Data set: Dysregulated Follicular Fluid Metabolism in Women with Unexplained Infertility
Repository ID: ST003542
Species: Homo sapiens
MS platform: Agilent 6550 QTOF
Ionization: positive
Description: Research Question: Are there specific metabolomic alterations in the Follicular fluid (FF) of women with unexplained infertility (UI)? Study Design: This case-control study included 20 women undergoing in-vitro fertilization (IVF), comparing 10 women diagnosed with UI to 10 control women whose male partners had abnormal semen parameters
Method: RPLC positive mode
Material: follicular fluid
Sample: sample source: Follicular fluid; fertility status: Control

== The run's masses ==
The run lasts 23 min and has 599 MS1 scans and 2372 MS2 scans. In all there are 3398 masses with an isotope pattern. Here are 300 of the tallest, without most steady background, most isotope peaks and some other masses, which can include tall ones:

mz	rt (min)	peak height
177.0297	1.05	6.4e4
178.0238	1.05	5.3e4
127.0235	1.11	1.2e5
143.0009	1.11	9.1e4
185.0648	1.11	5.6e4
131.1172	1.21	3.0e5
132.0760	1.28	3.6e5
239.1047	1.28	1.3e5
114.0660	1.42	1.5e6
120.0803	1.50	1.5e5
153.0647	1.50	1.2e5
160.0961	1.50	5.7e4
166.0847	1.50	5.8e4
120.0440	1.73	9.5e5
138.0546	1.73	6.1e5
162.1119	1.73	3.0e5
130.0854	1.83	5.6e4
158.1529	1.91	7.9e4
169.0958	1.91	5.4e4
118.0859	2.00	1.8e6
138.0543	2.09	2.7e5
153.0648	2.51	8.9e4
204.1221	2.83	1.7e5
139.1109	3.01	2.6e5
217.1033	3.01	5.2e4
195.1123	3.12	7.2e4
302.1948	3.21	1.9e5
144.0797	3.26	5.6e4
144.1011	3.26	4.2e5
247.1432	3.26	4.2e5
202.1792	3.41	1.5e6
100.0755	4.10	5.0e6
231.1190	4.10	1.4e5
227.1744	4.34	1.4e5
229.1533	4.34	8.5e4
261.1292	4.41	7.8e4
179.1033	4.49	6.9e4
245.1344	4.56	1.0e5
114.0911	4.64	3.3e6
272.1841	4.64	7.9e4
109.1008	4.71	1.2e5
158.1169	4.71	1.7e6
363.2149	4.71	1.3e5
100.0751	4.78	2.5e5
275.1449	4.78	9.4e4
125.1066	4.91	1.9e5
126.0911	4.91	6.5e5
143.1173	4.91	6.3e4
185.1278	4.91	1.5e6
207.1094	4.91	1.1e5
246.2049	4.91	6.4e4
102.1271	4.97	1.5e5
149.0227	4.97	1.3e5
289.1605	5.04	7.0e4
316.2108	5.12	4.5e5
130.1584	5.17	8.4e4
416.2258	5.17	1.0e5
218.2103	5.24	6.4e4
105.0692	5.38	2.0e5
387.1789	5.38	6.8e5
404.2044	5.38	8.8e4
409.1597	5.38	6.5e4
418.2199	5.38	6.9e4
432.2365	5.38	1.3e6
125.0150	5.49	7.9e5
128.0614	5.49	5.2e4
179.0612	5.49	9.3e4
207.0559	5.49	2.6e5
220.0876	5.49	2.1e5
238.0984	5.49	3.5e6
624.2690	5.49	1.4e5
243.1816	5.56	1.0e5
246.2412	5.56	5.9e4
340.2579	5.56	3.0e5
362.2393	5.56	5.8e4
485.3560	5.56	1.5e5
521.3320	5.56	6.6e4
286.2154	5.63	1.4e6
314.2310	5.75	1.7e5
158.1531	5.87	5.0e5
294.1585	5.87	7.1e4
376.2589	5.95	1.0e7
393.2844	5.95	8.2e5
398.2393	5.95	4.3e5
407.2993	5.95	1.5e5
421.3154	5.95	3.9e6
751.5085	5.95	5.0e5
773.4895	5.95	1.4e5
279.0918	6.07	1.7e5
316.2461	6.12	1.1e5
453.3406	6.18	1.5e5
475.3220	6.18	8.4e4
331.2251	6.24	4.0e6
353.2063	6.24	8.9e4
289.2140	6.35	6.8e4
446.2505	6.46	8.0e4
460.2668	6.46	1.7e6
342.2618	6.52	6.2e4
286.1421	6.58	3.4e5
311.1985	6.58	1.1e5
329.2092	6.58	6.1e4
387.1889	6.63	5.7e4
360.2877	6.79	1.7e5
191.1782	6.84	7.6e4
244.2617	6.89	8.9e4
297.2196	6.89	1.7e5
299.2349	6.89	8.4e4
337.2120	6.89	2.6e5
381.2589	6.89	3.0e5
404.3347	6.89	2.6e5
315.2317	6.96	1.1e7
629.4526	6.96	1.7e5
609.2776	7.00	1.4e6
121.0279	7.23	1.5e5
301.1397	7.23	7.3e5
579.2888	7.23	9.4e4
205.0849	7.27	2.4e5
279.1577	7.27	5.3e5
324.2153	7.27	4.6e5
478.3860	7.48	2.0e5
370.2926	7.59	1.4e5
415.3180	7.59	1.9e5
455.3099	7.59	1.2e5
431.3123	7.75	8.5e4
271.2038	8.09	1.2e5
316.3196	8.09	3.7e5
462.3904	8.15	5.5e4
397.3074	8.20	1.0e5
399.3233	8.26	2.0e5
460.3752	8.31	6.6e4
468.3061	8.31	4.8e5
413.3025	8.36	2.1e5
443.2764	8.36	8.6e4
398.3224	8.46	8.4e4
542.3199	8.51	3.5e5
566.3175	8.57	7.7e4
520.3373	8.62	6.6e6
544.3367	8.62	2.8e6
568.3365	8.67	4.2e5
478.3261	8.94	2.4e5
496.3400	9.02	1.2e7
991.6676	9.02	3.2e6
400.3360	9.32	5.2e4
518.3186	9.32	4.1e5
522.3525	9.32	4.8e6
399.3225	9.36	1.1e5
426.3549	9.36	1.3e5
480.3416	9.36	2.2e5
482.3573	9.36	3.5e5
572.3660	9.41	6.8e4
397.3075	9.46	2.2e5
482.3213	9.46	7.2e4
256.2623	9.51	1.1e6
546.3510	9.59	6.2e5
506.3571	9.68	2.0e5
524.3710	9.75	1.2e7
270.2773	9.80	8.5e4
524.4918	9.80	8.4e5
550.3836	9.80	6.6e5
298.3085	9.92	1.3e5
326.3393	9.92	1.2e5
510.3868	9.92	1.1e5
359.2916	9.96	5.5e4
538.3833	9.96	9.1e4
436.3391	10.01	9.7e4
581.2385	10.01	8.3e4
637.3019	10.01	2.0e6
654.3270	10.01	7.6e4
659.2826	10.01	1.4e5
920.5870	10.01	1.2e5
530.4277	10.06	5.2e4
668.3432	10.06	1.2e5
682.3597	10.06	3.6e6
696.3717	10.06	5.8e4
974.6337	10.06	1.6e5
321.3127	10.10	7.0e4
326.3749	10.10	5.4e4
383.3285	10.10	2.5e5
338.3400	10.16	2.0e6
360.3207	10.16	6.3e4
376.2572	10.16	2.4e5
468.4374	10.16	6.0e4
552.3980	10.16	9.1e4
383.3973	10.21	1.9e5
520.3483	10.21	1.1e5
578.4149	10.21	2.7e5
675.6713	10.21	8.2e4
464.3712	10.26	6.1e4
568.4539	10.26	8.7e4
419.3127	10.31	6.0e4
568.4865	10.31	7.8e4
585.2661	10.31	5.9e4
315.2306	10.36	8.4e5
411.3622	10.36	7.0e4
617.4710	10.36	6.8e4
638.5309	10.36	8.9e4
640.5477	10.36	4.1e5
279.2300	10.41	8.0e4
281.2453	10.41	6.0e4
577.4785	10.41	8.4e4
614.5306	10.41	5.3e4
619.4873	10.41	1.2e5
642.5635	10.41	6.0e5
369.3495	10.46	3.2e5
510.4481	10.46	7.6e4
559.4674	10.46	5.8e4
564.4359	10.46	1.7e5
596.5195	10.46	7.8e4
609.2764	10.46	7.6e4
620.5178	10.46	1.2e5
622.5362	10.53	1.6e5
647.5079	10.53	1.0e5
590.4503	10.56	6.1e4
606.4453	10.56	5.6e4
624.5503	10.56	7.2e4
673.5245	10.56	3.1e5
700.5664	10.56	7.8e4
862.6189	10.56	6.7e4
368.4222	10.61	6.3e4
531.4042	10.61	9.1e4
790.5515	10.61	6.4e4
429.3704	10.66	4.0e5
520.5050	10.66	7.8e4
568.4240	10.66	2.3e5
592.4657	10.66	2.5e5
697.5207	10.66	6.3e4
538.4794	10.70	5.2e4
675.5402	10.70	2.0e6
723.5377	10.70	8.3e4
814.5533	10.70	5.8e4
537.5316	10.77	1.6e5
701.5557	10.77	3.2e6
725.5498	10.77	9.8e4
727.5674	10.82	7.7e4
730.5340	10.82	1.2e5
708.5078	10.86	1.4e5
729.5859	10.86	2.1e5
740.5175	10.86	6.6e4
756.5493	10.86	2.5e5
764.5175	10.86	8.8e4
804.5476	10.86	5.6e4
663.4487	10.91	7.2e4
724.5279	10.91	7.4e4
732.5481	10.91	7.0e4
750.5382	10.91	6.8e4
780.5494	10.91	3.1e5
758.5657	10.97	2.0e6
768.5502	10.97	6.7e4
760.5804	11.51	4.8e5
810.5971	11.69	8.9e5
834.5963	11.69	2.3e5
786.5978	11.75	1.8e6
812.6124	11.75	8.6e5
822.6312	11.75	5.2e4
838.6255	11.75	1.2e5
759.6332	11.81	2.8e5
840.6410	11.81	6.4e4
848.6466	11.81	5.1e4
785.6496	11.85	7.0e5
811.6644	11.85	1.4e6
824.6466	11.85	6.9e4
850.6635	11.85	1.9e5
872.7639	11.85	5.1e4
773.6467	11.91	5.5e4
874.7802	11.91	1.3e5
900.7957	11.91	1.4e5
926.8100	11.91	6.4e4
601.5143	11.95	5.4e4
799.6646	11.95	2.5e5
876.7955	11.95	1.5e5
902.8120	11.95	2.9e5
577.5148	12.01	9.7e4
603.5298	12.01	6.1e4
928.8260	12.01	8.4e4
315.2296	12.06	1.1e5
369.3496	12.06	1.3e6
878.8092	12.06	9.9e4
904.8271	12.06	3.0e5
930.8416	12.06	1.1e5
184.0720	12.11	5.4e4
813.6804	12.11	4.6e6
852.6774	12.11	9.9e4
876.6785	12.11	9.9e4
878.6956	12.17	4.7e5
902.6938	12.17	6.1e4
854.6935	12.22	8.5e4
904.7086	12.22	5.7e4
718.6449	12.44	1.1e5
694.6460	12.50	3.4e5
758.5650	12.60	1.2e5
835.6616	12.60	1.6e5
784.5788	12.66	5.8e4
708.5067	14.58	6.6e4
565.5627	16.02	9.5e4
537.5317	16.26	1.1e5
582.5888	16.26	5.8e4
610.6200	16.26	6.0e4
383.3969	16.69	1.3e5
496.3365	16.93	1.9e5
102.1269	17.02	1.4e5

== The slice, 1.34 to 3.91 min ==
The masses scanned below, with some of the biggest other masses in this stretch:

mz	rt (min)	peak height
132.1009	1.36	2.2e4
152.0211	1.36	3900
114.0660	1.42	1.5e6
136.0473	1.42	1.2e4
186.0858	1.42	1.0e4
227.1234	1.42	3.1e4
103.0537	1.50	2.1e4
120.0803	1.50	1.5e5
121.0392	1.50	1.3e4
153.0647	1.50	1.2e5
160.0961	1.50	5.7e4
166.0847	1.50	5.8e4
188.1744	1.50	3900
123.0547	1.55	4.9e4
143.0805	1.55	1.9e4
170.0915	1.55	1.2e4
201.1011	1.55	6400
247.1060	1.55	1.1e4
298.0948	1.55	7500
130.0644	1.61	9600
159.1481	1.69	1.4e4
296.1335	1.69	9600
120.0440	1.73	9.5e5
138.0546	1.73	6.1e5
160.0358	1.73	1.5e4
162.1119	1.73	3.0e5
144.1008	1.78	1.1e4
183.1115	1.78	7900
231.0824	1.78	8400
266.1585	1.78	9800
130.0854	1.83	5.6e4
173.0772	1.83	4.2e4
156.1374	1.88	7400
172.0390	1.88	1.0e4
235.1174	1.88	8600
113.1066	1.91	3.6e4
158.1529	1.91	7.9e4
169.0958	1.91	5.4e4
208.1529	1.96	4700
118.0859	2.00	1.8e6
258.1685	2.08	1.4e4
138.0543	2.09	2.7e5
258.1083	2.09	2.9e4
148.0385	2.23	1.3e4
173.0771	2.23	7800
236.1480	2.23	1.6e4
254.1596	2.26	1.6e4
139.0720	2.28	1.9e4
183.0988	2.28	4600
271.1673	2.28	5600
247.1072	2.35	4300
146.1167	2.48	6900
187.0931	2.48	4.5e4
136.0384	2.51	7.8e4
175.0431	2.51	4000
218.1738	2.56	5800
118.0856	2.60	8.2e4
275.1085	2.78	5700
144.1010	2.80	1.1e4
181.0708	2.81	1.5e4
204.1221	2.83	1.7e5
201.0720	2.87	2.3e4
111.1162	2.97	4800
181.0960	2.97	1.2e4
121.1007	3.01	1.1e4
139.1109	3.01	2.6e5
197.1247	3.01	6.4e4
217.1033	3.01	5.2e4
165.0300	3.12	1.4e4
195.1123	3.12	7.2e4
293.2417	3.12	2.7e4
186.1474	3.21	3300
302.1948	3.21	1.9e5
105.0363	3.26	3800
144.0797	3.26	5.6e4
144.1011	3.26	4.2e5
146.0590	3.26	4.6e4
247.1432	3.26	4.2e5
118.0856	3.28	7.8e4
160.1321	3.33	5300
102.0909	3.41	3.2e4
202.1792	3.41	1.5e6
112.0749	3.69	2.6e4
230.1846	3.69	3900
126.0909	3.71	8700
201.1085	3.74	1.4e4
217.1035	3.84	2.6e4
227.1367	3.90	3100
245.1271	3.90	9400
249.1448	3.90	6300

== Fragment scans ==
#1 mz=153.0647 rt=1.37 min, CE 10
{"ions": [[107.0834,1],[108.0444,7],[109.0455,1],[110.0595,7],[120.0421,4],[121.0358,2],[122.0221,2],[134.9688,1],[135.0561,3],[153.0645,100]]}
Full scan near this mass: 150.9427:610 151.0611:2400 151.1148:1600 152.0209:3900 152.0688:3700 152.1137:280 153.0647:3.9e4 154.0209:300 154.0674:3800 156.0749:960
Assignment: Ion formula C7H9N2O2+; adduct and structure open. This scan alone may not settle the call.

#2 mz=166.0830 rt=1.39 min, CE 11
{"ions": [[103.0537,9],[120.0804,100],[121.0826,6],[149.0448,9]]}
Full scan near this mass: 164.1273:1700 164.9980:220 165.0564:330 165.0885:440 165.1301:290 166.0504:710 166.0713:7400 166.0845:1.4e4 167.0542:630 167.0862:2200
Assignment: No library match. No confident formula.

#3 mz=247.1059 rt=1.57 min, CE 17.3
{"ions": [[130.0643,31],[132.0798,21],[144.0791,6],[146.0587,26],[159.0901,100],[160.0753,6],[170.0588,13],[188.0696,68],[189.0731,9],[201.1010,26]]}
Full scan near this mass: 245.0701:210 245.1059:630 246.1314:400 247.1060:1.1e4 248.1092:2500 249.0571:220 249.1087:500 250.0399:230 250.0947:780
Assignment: Diagnostic: 159.0901 tryptophan immonium. Putatively N-Acetyltryptophan (C13H14N2O3, [M+H]+): c1cccc2c(CC(NC(C)=O)C(=O)O)c[nH]c12

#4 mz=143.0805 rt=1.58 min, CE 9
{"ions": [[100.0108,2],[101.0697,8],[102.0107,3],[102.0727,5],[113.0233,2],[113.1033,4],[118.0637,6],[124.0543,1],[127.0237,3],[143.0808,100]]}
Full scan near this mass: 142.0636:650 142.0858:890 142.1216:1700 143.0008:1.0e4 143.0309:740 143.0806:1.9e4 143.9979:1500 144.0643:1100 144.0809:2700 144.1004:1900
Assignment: Best ion formula, uncertain: C6H11N2O2+.

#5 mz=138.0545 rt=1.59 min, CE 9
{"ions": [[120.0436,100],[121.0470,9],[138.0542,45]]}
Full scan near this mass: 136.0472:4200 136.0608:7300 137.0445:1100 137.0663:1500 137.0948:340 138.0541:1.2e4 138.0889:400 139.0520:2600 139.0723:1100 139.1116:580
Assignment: Ion formula C7H8NO2+; adduct and structure open.

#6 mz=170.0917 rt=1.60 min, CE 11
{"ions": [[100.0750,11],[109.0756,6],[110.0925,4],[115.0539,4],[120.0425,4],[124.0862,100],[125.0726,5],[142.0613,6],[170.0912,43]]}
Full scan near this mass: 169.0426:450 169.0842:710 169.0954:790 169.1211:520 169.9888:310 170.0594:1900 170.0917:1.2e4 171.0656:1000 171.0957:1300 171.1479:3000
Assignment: Ion formula C7H12N3O2+; adduct and structure open. Another ion of the same compound would help confirm this.

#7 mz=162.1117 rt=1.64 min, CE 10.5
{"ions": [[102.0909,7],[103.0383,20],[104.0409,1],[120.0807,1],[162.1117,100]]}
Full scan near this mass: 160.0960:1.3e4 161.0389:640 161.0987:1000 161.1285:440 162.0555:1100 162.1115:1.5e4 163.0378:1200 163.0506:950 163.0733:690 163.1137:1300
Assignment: Ion formula C7H16NO3+; adduct and structure open. This scan alone may not settle the call.
Structure candidates for C7H16NO3 [M]+, most likely first: 0.18 Carnitine, C[N+](C)(C)CC(O)CC(=O)O; 0.13 CC(=O)OC(O)C[N+](C)(C)C (in silico); 0.09 (2-hydroxy-3-methoxy-3-oxopropyl)-trimethylazanium, COC(=O)C(O)C[N+](C)(C)C; 0.60 none of these

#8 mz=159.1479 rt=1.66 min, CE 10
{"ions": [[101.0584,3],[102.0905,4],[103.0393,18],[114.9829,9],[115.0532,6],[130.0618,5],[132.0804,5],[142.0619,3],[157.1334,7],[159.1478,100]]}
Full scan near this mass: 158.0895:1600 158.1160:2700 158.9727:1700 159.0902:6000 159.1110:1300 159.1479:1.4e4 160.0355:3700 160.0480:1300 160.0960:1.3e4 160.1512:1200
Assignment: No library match. No confident formula.

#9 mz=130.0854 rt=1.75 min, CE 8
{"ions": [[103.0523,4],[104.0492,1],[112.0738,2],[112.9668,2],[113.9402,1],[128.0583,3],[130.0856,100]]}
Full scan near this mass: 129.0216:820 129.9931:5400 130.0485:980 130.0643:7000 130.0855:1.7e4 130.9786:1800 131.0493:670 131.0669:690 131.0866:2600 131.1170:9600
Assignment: Best ion formula, uncertain: C6H12NO2+. This scan alone may not settle the call.

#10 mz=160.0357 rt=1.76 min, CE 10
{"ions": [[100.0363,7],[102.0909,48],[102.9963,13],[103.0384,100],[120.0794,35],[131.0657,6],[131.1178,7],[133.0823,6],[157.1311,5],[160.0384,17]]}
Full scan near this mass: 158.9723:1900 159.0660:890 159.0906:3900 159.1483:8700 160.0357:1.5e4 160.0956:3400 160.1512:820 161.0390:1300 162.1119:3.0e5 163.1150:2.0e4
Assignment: Comes out with scan 5, and together they fit one molecule, C7H7NO2, as [M+H]+ there and [M+Na]+ here. So this ion is probably C7H7NNaO2+.

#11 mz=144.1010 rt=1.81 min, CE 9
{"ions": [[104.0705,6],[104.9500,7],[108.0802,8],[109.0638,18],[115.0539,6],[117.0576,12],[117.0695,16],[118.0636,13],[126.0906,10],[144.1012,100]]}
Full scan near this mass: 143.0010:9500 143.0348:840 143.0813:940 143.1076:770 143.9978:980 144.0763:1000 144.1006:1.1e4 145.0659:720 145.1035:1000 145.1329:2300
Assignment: Fragment formulas: 126.0906 C7H12NO+, 109.0638 C7H9O+, 108.0802 C7H10N+, 104.0705 C4H10NO2+. Ion formula C7H14NO2+; adduct and structure open.

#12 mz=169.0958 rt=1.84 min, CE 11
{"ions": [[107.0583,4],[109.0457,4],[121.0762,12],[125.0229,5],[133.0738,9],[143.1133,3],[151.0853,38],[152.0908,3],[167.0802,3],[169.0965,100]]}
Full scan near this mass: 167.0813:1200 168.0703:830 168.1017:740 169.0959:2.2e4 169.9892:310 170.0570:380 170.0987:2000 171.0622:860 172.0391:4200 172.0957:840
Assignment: Ion formula C8H13N2O2+; adduct and structure open. This scan alone may not settle the call.

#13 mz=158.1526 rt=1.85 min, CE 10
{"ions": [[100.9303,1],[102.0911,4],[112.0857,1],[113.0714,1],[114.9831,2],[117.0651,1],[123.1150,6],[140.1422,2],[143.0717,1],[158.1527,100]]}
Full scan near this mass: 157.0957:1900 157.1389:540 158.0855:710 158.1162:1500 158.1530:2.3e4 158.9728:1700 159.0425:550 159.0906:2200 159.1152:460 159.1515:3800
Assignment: Assigned ions: 140.1422 C9H18N+, 102.0911 C5H12NO+. Ion formula C9H20NO+; adduct and structure open.

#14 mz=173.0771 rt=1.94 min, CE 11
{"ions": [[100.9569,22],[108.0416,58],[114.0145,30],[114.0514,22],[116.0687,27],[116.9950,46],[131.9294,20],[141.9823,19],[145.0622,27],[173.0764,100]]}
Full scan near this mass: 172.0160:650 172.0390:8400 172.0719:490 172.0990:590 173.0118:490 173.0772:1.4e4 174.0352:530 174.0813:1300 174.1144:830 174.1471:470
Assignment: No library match. No confident formula.

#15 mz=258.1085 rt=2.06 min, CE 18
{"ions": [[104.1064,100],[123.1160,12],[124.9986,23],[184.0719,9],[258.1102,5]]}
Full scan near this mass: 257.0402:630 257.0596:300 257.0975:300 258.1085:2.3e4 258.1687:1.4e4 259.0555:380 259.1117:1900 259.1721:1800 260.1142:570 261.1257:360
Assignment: Putatively Glycero-3-phosphocholine (C8H20NO6P, [M+H]+): C[N+](C)(C)CCOP(=O)([O-])OCC(O)CO

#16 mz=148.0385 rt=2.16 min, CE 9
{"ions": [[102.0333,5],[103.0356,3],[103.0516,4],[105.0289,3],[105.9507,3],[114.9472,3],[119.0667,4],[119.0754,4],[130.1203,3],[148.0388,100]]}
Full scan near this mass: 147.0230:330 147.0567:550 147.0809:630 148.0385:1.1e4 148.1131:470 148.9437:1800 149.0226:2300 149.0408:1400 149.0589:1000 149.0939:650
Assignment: Ion formula C8H6NO2+; adduct and structure open.

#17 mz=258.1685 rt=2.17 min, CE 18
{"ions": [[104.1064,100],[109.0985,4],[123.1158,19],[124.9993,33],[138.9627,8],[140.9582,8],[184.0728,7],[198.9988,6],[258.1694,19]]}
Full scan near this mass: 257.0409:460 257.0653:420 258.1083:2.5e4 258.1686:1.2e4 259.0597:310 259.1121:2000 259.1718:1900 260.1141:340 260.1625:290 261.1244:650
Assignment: Best ion formula, uncertain: C13H24NO4+. The call may need more than this one scan. The spectrum may be mixed.

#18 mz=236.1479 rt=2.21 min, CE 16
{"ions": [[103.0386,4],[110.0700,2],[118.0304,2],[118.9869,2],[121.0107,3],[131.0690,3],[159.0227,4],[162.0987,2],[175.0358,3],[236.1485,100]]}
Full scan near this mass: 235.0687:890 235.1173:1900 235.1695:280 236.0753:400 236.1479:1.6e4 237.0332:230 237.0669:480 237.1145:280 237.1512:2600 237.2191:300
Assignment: Best ion formula, uncertain: C11H18N5O+. Another ion of the same compound would help confirm this.

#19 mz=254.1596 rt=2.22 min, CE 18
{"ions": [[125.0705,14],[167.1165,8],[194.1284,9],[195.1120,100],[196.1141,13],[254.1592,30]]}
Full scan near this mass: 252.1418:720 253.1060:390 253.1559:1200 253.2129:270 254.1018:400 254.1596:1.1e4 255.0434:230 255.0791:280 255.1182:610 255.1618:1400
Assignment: Fragments: 195.1120 C10H15N2O2+, 194.1284 C10H16N3O+, 125.0705 C6H9N2O+. Tentatively Verpacamide A, NC(N)=NCCCC1NC(=O)C2CCCN2C1=O or a related isomer (C11H19N5O2, [M+H]+).

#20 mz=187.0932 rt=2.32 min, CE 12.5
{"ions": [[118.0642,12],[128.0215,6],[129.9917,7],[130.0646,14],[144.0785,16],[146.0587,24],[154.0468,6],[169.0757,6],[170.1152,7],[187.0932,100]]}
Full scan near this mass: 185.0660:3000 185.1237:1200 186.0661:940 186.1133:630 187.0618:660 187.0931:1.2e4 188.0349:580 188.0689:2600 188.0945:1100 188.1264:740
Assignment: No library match. No confident formula. Fragments with one fitting formula: 118.0642 C8H8N+.

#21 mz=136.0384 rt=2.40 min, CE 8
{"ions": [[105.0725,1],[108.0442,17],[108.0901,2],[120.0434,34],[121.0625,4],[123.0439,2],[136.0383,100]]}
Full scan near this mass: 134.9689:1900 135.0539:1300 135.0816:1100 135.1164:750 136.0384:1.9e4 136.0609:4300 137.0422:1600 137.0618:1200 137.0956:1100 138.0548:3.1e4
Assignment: Ion formula C7H6NO2+; adduct and structure open.

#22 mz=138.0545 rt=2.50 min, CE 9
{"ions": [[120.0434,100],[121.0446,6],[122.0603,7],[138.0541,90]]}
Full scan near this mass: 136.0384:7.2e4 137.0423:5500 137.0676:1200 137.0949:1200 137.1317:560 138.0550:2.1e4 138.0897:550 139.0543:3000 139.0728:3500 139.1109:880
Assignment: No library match. Tentative formulas, best first: C7H8NO2+ 0.90. Top candidate: [M+H]+ of C7H7NO2. Precursor loses H2O to 120.0434.

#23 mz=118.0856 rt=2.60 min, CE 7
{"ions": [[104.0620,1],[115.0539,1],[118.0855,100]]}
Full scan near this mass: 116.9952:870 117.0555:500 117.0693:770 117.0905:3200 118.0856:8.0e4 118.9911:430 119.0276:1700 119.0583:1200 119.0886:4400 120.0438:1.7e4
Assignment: Best ion formula, uncertain: C5H12NO2+. This scan alone may not settle the call.

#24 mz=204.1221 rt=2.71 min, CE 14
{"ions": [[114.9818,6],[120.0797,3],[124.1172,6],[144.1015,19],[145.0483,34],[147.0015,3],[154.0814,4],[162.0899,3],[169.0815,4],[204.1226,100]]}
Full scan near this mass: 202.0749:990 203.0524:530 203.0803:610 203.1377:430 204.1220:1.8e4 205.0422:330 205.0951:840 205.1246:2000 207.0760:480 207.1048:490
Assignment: Fragment formulas: 145.0483 C6H9O4+, 144.1015 C7H14NO2+, 120.0797 C8H10N+. Best ion formula, uncertain: C9H18NO4+.

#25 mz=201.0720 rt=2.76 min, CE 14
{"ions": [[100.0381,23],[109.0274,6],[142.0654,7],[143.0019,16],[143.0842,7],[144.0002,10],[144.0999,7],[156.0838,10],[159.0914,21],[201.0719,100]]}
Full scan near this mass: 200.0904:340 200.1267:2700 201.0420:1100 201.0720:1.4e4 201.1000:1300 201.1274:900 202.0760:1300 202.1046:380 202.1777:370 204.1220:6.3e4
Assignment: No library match. No confident formula. Fragments with one fitting formula: 143.0842 C11H11+.

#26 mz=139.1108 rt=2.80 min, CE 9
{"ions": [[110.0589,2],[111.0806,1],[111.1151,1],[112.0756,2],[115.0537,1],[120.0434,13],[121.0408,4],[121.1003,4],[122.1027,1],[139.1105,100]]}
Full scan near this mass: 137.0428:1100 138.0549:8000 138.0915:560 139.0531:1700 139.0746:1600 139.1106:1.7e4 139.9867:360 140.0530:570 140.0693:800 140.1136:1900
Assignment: Peaks explained: 121.1003 C9H13+, 111.0806 C7H11O+. Best ion formula, uncertain: C9H15O+.

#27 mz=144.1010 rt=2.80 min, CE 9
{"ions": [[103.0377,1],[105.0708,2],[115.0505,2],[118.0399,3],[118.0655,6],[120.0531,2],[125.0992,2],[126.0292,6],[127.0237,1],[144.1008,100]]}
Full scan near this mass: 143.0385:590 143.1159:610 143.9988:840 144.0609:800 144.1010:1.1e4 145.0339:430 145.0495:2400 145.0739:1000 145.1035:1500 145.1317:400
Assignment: Best ion formula, uncertain: C7H14NO2+.

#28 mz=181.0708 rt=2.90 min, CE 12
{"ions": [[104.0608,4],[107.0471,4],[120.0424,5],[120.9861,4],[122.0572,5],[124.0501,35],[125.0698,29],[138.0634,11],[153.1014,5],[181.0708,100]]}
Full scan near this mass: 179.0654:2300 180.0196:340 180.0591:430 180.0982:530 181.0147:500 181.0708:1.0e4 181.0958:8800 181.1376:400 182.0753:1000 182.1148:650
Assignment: Likely formula C7H8N4O2 ([M+H]+, ion C7H9N4O2+).
Structure candidates for C7H8N4O2 [M+H]+, most likely first: 0.25 Paraxanthine, Cn1c(O)nc2ncn(C)c2c1=O; 0.13 Theophylline, Cn1c(=O)c2[nH]cnc2n(C)c1=O; 0.12 Cn1c2ncnc-2c(O)n(C)c1=O; 0.50 none of these

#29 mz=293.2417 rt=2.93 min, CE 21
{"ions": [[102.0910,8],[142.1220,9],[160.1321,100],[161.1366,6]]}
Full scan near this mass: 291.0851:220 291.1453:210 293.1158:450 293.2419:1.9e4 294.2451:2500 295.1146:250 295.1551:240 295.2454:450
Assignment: Tentatively Edetol, CC(O)CN(CCN(CC(C)O)CC(C)O)CC(C)O (C14H32N2O4, [M+H]+).
Structure candidates for C14H32N2O4 [M+H]+, most likely first: 0.53 Edetol, CC(O)CN(CCN(CC(C)O)CC(C)O)CC(C)O; 0.47 none of these

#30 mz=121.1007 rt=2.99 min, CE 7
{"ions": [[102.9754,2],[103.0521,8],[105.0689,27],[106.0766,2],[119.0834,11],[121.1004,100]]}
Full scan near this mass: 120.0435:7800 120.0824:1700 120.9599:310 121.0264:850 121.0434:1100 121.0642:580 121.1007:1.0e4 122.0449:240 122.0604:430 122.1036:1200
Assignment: Ion formula C9H13+; adduct and structure open. This scan alone may not settle the call.
Structure candidates, most likely first: 0.04 2,6-dimethylhept-5-en-3-yn-2-ol, CC(C)=CC#CC(C)(C)O as [M+H-H2O]+; 0.04 1,2,4-Trimethylbenzene, Cc1ccc(C)c(C)c1 as [M+H]+; 0.03 2-methylocta-3,5,7-trien-2-ol, C=CC=CC=CC(C)(C)O as [M+H-H2O]+; 0.89 none of these

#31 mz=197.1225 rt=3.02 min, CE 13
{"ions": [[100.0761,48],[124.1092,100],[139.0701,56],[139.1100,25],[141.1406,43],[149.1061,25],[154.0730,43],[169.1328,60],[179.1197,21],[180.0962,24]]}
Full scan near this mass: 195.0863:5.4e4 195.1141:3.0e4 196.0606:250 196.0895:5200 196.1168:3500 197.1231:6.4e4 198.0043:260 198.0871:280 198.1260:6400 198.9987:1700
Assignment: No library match. No confident formula. Precursor loses NH3 to 180.0962.

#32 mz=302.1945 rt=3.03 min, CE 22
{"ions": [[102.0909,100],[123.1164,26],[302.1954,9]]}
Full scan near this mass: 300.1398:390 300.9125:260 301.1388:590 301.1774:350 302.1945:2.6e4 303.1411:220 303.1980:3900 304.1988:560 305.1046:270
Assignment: Assigned ions: 123.1164 C9H15+, 102.0909 C5H12NO+. Likely formula C15H27NO5 ([M+H]+, ion C15H28NO5+).
Structure candidates for C15H27NO5 [M+H]+, most likely first: 0.59 CC1(C)CC(OC(=O)CCC(=O)O)CC(C)(C)N1CCO; 0.05 CC1(C)CC(O)CC(C)(C)N1CCOC(=O)CCC(=O)O; 0.04 CCON1C(C)(C)CC(OC(=O)CCC(=O)O)CC1(C)C; 0.03 CC(O)N1C(C)(C)CC(OC(=O)CCC(=O)O)CC1(C)C; 0.29 none of these

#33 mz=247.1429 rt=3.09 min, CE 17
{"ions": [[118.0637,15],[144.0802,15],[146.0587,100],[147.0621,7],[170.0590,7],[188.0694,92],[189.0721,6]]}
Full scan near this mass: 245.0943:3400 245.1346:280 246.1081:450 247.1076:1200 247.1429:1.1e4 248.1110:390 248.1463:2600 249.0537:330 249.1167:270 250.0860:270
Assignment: Assigned product ions: 188.0694 C11H10NO2+, 146.0587 C9H8NO+, 144.0802 C10H10N+. Ion formula C14H19N2O2+; adduct and structure open.

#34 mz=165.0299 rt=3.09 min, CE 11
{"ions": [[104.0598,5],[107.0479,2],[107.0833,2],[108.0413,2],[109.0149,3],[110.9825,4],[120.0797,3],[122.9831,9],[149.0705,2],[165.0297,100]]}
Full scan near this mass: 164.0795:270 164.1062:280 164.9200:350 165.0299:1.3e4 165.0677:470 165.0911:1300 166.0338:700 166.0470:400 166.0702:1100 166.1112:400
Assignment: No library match. No confident formula. Precursor loses C3H6 to 122.9831.

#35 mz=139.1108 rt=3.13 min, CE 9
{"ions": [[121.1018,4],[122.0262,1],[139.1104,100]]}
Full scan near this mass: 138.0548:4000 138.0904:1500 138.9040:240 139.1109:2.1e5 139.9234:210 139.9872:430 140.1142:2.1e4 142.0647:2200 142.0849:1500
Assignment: Ion formula C9H15O+; adduct and structure open. This scan alone may not settle the call.

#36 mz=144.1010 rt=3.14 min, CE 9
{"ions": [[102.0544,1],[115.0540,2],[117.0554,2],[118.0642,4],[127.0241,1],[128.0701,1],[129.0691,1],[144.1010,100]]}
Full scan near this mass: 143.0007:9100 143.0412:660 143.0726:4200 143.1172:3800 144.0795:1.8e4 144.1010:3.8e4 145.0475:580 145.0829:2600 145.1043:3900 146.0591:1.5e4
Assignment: Ion formula C7H14NO2+; adduct and structure open. This scan alone may not settle the call.

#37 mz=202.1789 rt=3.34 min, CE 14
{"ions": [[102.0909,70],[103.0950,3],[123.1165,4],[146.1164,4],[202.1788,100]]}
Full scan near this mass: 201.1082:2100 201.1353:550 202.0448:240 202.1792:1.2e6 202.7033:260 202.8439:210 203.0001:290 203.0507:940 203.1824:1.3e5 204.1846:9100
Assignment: Assigned product ions: 146.1164 C7H16NO2+, 123.1165 C9H15+, 102.0909 C5H12NO+. Likely 4-Hydroxy-1-(2-hydroxyethyl)-2,2,6,6-tetramethylpiperidine, CC1(C)CC(O)CC(C)(C)N1CCO (C11H23NO2, [M+H]+).
Structure candidates for C11H23NO2 [M+H]+, most likely first: 0.71 4-Hydroxy-1-(2-hydroxyethyl)-2,2,6,6-tetramethylpiperidine, CC1(C)CC(O)CC(C)(C)N1CCO; 0.03 1-(2-hydroxyethyl)-2,2,5,6-tetramethylpiperidin-4-ol, CC1C(O)CC(C)(C)N(CCO)C1C; 0.26 none of these

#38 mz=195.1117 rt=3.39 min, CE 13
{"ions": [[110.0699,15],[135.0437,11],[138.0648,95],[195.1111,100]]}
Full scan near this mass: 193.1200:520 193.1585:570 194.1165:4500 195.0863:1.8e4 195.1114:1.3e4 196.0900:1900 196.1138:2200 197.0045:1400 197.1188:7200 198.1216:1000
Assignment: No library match. No confident formula. Fragments with one fitting formula: 138.0648 C6H8N3O+. The spectrum may be mixed.

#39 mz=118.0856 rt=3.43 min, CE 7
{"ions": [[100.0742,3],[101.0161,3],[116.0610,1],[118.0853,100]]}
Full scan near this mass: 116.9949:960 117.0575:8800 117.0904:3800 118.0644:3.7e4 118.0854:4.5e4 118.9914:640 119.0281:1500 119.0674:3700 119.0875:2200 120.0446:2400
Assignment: Ion formula C5H12NO2+; adduct and structure open.

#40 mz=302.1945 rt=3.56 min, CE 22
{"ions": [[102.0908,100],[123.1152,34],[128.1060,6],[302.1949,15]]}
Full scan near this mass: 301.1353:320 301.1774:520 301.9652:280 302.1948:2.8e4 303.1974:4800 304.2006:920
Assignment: Likely formula C15H27NO5 ([M+H]+, ion C15H28NO5+).
Structure candidates for C15H27NO5 [M+H]+, most likely first: 0.58 CC1(C)CC(OC(=O)CCC(=O)O)CC(C)(C)N1CCO; 0.05 CC1(C)CC(O)CC(C)(C)N1CCOC(=O)CCC(=O)O; 0.04 CCON1C(C)(C)CC(OC(=O)CCC(=O)O)CC1(C)C; 0.03 CC(O)N1C(C)(C)CC(OC(=O)CCC(=O)O)CC1(C)C; 0.30 none of these

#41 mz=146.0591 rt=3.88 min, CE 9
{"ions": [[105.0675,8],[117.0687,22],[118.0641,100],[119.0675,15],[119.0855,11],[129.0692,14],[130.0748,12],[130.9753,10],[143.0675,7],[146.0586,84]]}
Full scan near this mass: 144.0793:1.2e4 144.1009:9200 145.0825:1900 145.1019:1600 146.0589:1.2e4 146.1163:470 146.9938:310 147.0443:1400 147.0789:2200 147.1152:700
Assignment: This mass peaks at the same time as that of scan 33, which has this ion among its fragments, so it may be a piece broken off in the ion source. Going by this scan only: Ion formula C9H8NO+; adduct and structure open.

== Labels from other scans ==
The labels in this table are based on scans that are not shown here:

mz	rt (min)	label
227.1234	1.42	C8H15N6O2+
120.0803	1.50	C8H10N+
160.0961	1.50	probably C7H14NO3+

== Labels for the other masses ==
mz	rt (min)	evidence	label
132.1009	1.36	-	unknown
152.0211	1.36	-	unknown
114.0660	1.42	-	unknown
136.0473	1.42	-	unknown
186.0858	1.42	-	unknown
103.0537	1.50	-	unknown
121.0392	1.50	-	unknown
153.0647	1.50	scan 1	probably C7H9N2O2+
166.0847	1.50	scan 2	unknown
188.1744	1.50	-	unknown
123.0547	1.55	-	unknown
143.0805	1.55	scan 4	tentatively C6H11N2O2+
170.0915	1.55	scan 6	probably C7H12N3O2+
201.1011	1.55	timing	probably an in-source fragment of the molecule that gives 247.1060 (putatively N-Acetyltryptophan)
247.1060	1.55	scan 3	putatively N-Acetyltryptophan, C13H14N2O3 [M+H]+
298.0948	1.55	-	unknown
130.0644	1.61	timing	probably an in-source fragment of the molecule that gives 247.1060 (putatively N-Acetyltryptophan)
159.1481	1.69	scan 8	unknown
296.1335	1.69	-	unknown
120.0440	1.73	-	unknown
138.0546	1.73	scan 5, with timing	probably [M+H]+ of the molecule that gives 160.0358 (C7H7NO2)
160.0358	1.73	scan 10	probably C7H7NO2 [M+Na]+
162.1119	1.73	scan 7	probably C7H16NO3+
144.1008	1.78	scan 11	probably C7H14NO2+
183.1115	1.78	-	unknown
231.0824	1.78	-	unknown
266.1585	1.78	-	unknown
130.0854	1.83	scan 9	tentatively C6H12NO2+
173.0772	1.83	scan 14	unknown
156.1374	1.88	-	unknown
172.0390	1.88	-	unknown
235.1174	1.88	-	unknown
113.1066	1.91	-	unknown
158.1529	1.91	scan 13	probably C9H20NO+
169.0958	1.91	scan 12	probably C8H13N2O2+
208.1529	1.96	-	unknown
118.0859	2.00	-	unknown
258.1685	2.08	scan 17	tentatively C13H24NO4+ (the spectrum may be mixed)
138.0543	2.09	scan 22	unknown
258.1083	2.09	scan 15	putatively Glycero-3-phosphocholine, C8H20NO6P [M+H]+
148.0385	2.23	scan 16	probably C8H6NO2+
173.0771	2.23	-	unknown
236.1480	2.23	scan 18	tentatively C11H18N5O+
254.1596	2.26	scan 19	tentatively Verpacamide A or an isomer, C11H19N5O2 [M+H]+
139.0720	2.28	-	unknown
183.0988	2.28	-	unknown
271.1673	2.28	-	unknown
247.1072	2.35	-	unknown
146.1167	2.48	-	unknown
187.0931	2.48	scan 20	unknown
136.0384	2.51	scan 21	probably C7H6NO2+
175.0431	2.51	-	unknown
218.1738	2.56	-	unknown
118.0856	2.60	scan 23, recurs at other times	tentatively C5H12NO2+ (perhaps background, or a peak's tail)
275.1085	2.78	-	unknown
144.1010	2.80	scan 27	tentatively C7H14NO2+
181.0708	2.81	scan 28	probably C7H8N4O2 [M+H]+
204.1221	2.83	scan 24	tentatively C9H18NO4+
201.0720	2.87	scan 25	unknown
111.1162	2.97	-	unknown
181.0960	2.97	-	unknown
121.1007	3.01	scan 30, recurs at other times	probably C9H13+ (perhaps background, or a peak's tail)
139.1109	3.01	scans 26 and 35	tentatively C9H15O+
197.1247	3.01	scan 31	unknown
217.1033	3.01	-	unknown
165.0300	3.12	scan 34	unknown
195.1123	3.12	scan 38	unknown
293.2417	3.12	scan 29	tentatively Edetol, C14H32N2O4 [M+H]+, usually a lab contaminant
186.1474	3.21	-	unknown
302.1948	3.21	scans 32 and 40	probably C15H27NO5 [M+H]+
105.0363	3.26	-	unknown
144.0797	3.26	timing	probably an in-source fragment of the molecule that gives 247.1432 (C14H19N2O2+)
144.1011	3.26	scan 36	probably C7H14NO2+
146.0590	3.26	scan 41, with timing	C9H8NO+, probably an in-source fragment of the molecule that gives 247.1432 (C14H19N2O2+)
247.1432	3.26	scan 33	C14H19N2O2+
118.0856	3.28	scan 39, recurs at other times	probably C5H12NO2+ (perhaps background, or a peak's tail)
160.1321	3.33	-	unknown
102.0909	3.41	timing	probably an in-source fragment of the molecule that gives 202.1792 (C11H23NO2), usually a lab contaminant
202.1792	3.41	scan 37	likely 4-Hydroxy-1-(2-hydroxyethyl)-2,2,6,6-tetramethylpiperidine, C11H23NO2 [M+H]+, usually a lab contaminant
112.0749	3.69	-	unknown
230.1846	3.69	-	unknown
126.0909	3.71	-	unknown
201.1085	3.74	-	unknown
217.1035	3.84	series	probably a PEG-type polymer or detergent, in a series with steps of C2H4O
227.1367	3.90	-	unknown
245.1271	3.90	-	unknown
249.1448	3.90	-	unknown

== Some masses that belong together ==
- At 1.55 min, 3 masses probably come from one molecule, putatively N-Acetyltryptophan (C13H14N2O3): 247.1060 [M+H]+, 130.0644 fragment and 201.1011 fragment.
- At 1.73 min, 2 masses probably come from one molecule, C7H7NO2: 160.0358 [M+Na]+ and 138.0546 [M+H]+.
- At 3.41 min, 2 masses probably come from one molecule, likely 4-Hydroxy-1-(2-hydroxyethyl)-2,2,6,6-tetramethylpiperidine (C11H23NO2), usually a lab contaminant: 202.1792 [M+H]+ and 102.0909 fragment.